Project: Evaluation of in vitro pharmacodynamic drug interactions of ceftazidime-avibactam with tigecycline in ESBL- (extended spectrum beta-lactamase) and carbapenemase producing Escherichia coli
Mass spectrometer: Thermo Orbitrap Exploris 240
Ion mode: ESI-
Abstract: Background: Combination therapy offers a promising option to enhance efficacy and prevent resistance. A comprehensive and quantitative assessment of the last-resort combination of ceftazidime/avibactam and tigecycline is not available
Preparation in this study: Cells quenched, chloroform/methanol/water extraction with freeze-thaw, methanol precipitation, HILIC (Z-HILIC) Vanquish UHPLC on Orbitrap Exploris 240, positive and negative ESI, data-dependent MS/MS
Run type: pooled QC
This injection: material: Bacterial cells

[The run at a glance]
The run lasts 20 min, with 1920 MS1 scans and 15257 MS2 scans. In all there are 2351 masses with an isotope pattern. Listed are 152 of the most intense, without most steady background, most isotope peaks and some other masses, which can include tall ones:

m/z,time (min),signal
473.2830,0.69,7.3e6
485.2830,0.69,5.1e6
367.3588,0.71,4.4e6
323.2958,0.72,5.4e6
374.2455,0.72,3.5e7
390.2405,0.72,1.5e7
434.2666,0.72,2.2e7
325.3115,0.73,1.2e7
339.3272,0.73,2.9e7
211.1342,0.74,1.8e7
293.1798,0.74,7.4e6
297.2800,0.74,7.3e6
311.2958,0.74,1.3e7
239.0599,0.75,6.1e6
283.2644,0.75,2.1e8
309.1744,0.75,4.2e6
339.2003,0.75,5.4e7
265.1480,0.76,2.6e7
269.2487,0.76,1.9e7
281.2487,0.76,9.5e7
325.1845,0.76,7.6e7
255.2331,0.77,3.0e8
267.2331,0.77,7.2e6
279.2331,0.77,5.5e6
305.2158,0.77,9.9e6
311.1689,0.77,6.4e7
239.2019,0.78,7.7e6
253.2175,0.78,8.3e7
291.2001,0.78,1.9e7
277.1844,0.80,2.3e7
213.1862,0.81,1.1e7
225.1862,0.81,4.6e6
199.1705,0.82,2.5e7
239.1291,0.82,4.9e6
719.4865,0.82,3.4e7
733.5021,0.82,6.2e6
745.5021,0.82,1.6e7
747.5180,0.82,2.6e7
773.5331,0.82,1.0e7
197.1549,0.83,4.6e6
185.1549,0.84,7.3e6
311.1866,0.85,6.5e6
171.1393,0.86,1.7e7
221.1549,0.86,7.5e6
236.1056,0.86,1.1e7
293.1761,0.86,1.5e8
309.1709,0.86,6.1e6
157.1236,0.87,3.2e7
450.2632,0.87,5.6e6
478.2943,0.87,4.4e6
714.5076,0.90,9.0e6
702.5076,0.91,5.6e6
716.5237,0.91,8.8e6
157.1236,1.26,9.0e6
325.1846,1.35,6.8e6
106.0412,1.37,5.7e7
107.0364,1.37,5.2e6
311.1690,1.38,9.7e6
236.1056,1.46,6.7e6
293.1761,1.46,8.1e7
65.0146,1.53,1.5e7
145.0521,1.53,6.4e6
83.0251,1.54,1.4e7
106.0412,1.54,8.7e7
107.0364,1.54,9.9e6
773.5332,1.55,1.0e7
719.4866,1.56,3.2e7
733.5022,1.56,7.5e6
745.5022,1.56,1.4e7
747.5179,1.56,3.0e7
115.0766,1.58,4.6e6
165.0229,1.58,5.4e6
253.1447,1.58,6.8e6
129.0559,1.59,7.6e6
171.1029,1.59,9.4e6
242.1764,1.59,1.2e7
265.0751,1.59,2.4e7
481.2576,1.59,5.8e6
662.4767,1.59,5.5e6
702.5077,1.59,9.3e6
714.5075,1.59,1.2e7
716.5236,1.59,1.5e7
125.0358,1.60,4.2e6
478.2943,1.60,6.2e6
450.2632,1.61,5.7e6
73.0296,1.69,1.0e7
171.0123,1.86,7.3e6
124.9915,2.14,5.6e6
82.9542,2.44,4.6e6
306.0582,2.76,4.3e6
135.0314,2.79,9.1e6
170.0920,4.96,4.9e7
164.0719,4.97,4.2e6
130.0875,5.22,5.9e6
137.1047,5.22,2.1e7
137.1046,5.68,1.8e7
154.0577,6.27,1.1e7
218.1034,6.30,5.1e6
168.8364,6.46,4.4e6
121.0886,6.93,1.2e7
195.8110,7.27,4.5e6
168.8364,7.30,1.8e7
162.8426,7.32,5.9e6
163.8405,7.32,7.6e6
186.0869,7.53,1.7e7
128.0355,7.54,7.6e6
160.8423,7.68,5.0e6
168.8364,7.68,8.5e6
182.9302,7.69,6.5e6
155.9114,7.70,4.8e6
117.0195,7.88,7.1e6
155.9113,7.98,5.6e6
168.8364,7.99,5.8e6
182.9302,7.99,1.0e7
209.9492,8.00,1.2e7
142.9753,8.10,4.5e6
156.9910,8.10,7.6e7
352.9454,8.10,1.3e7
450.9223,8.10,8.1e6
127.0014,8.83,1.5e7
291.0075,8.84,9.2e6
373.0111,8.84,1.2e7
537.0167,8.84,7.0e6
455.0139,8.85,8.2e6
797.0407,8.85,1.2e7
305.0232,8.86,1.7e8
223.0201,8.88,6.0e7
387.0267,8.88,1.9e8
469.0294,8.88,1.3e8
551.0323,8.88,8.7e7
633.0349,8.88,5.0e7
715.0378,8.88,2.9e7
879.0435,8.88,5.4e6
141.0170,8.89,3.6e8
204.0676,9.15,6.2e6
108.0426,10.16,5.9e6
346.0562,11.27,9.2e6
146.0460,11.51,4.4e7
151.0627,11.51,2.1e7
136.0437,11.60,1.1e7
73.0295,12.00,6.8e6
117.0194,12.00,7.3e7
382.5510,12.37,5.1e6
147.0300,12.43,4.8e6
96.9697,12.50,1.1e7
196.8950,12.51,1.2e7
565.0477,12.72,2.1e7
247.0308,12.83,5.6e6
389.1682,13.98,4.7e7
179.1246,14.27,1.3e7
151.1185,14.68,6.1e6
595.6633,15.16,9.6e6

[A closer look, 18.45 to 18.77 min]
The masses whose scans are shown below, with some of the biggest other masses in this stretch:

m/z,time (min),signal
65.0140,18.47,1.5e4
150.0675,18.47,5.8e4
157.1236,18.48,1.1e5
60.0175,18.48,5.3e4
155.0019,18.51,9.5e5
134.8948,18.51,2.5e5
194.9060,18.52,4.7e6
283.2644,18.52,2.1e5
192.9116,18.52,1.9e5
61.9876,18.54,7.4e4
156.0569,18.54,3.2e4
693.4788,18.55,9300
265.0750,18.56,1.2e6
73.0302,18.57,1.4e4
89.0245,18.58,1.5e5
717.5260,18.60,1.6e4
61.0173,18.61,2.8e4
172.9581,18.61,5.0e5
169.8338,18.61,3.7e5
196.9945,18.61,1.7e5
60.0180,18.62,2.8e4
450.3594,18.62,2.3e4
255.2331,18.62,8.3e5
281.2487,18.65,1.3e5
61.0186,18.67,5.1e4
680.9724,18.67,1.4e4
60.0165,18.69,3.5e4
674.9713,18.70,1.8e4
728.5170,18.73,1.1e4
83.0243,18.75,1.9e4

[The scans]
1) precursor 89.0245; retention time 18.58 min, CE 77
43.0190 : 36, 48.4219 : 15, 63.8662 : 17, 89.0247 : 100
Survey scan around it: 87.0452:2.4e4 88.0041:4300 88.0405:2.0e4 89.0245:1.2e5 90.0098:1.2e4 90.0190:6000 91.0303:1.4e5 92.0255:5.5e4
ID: The ion is C3H5O3-. This scan alone may not settle the call. Confidence 0.98.
Assigned peaks:
- 89.0247 C3H5O3- (precursor)
- 43.0190 C2H3O- (loss of CH2O2)

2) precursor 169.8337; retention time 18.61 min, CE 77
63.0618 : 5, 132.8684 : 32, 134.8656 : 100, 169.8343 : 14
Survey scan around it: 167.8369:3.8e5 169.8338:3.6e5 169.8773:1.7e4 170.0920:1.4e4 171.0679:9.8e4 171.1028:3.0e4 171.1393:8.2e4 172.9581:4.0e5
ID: Likely inorganic or metal-containing ion. This scan alone may not settle the call. Confidence 0.78.

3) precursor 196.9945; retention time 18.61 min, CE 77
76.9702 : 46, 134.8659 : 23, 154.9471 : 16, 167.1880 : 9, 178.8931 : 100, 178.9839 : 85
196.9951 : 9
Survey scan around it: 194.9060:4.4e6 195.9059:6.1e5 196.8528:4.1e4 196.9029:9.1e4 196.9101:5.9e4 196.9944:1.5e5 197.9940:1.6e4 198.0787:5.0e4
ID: Likely inorganic or metal-containing ion. Confidence 0.80. The spectrum may be mixed.

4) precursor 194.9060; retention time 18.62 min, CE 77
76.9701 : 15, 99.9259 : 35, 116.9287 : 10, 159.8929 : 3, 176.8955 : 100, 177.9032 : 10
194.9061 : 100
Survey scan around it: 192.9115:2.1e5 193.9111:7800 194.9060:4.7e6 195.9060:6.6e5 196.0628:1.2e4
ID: Likely inorganic or metal-containing ion. Confidence 0.80.

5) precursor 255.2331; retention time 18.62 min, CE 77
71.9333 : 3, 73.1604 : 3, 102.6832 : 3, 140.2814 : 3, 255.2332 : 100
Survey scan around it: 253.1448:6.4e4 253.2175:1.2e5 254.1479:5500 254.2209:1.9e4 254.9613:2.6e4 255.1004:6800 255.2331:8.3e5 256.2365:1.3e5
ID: Ion formula probably C16H31O2-. This scan alone may not settle the call.

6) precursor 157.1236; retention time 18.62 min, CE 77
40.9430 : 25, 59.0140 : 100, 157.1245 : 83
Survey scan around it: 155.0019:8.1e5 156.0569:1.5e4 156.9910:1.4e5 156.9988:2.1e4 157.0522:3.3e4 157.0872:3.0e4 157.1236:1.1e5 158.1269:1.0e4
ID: Likely formula C9H18O2 ([M-H]-, ion C9H17O2-). This scan alone may not settle the call. Confidence 0.92. The spectrum may be mixed.
Assigned peaks:
- 157.1245 C9H17O2- (precursor)
- 59.0140 C2H3O2- (loss of C7H14)
Ranked candidates for C9H18O2 [M-H]-:
- 16% 3,5,5-trimethyl-hexanoic acid, CC(CC(=O)O)CC(C)(C)C
- 84% not listed

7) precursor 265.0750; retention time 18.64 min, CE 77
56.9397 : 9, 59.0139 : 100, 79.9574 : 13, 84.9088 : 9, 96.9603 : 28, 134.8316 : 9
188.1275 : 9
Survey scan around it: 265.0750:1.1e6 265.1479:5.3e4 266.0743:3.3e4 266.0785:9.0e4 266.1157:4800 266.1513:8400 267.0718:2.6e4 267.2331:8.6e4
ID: The ion is C10H17O6S-. This scan alone may not settle the call. Confidence 0.93.
Assigned peaks:
- 96.9603 HO4S- (loss of C10H16O2)
- 59.0139 C2H3O2-

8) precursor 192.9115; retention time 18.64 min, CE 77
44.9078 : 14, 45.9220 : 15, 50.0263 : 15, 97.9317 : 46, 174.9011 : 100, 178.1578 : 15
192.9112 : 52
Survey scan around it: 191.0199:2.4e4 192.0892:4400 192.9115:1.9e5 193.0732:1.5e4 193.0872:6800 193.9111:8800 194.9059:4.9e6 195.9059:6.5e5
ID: Likely inorganic or metal-containing ion. This scan alone may not settle the call. Confidence 0.78.

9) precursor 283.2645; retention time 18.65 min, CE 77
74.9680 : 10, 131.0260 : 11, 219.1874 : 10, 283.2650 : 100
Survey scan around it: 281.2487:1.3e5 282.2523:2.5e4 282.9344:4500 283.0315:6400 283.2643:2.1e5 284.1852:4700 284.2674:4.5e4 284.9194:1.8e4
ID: The ion is C18H35O2-.

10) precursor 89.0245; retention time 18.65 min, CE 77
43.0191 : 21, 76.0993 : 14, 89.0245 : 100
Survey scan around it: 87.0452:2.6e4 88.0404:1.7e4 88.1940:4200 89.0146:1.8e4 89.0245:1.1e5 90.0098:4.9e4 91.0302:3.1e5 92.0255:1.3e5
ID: The ion is C3H5O3-. This scan alone may not settle the call. Confidence 0.98.
Assigned peaks:
- 89.0245 C3H5O3- (precursor)
- 43.0191 C2H3O- (loss of CH2O2)

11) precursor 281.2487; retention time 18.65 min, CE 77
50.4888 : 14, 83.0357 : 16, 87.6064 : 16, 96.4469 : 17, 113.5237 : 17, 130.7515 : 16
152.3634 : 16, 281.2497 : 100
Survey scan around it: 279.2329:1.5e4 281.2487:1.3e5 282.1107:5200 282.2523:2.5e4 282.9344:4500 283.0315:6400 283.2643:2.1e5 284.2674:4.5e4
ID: The ion is C18H33O2-. This scan alone may not settle the call. Much of the strong signal is not assigned to this ion.

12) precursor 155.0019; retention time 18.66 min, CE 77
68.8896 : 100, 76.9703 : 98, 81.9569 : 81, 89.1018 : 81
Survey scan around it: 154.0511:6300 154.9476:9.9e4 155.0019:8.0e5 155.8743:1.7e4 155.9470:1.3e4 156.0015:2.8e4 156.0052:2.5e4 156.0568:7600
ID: Ion formula probably C3H7O5S-.

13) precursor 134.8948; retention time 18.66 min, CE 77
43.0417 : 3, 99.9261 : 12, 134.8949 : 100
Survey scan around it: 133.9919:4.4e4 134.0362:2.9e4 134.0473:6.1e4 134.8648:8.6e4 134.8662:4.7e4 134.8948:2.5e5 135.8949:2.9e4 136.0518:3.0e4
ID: Likely inorganic or metal-containing ion. This scan alone may not settle the call. Confidence 0.78.

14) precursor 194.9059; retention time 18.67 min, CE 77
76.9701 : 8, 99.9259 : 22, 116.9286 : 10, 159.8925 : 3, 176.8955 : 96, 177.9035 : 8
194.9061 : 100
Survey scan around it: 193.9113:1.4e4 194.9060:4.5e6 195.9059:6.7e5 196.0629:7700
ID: Likely inorganic or metal-containing ion. Confidence 0.80.

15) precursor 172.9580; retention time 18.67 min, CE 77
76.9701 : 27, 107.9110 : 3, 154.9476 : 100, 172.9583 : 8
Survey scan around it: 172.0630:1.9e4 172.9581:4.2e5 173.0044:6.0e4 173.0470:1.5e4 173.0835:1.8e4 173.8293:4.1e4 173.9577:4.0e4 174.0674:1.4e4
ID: Ion formula probably C2H5O5S2-. This scan alone may not settle the call. Confidence 0.87.
Assigned peaks:
- 172.9583 C2H5O5S2- (precursor)
- 154.9476 C2H3O4S2- (loss of H2O)
- 76.9701 CHO2S- (loss of CH4O3S)

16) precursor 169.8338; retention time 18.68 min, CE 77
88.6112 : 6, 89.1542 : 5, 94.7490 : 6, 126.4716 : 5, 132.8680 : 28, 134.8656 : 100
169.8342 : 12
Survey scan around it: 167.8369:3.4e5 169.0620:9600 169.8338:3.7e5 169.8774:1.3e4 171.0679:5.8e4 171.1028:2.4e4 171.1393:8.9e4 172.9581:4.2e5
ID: Likely inorganic or metal-containing ion. This scan alone may not settle the call. Confidence 0.78.

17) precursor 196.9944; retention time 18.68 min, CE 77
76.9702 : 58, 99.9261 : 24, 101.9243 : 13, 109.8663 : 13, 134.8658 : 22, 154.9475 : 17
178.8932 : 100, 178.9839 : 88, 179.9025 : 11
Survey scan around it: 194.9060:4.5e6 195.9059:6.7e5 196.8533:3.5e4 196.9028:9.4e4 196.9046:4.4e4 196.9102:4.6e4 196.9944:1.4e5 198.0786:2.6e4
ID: Likely inorganic or metal-containing ion. Confidence 0.80. The spectrum may be mixed.

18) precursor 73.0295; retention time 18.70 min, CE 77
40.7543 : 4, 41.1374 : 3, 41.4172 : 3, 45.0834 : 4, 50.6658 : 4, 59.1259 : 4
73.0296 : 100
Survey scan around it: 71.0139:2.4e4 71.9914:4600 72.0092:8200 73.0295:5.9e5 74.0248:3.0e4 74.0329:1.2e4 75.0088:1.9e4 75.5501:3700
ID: The ion is C3H5O2-. This scan alone may not settle the call.

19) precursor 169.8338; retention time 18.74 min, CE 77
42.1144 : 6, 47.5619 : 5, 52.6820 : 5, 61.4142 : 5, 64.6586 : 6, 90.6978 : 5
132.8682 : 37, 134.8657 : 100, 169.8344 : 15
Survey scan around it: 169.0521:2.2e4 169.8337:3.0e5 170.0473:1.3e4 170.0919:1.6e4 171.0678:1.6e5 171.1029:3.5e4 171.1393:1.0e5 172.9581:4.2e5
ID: Likely inorganic or metal-containing ion. This scan alone may not settle the call. Confidence 0.78.

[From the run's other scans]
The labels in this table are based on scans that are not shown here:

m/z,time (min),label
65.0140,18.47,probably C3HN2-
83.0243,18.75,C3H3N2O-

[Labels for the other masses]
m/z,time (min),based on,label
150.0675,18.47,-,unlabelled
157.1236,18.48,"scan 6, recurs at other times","probably C9H18O2 [M-H]- (the spectrum may be mixed) (perhaps background, or a peak's tail)"
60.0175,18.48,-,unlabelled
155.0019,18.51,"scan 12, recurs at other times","tentatively C3H7O5S- (perhaps background, or a peak's tail)"
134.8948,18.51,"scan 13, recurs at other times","probably an inorganic or metal-containing ion (perhaps background, or a peak's tail)"
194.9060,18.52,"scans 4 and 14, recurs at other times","probably an inorganic or metal-containing ion (perhaps background, or a peak's tail)"
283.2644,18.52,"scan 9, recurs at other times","probably C18H35O2- (perhaps background, or a peak's tail)"
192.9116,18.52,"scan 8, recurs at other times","probably an inorganic or metal-containing ion (perhaps background, or a peak's tail)"
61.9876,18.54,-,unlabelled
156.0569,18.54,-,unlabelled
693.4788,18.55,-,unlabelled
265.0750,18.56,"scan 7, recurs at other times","probably C10H17O6S- (perhaps background, or a peak's tail)"
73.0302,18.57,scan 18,probably C3H5O2-
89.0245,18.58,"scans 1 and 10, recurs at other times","probably C3H5O3- (perhaps background, or a peak's tail)"
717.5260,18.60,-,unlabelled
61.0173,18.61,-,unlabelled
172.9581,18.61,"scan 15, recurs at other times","tentatively C2H5O5S2- (perhaps background, or a peak's tail)"
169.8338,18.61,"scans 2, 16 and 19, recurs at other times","probably an inorganic or metal-containing ion (perhaps background, or a peak's tail)"
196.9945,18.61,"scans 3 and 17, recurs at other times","probably an inorganic or metal-containing ion (perhaps background, or a peak's tail)"
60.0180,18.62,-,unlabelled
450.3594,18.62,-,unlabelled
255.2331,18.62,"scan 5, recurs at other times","tentatively C16H31O2- (perhaps background, or a peak's tail)"
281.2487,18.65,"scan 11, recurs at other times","probably C18H33O2- (the spectrum may be mixed) (perhaps background, or a peak's tail)"
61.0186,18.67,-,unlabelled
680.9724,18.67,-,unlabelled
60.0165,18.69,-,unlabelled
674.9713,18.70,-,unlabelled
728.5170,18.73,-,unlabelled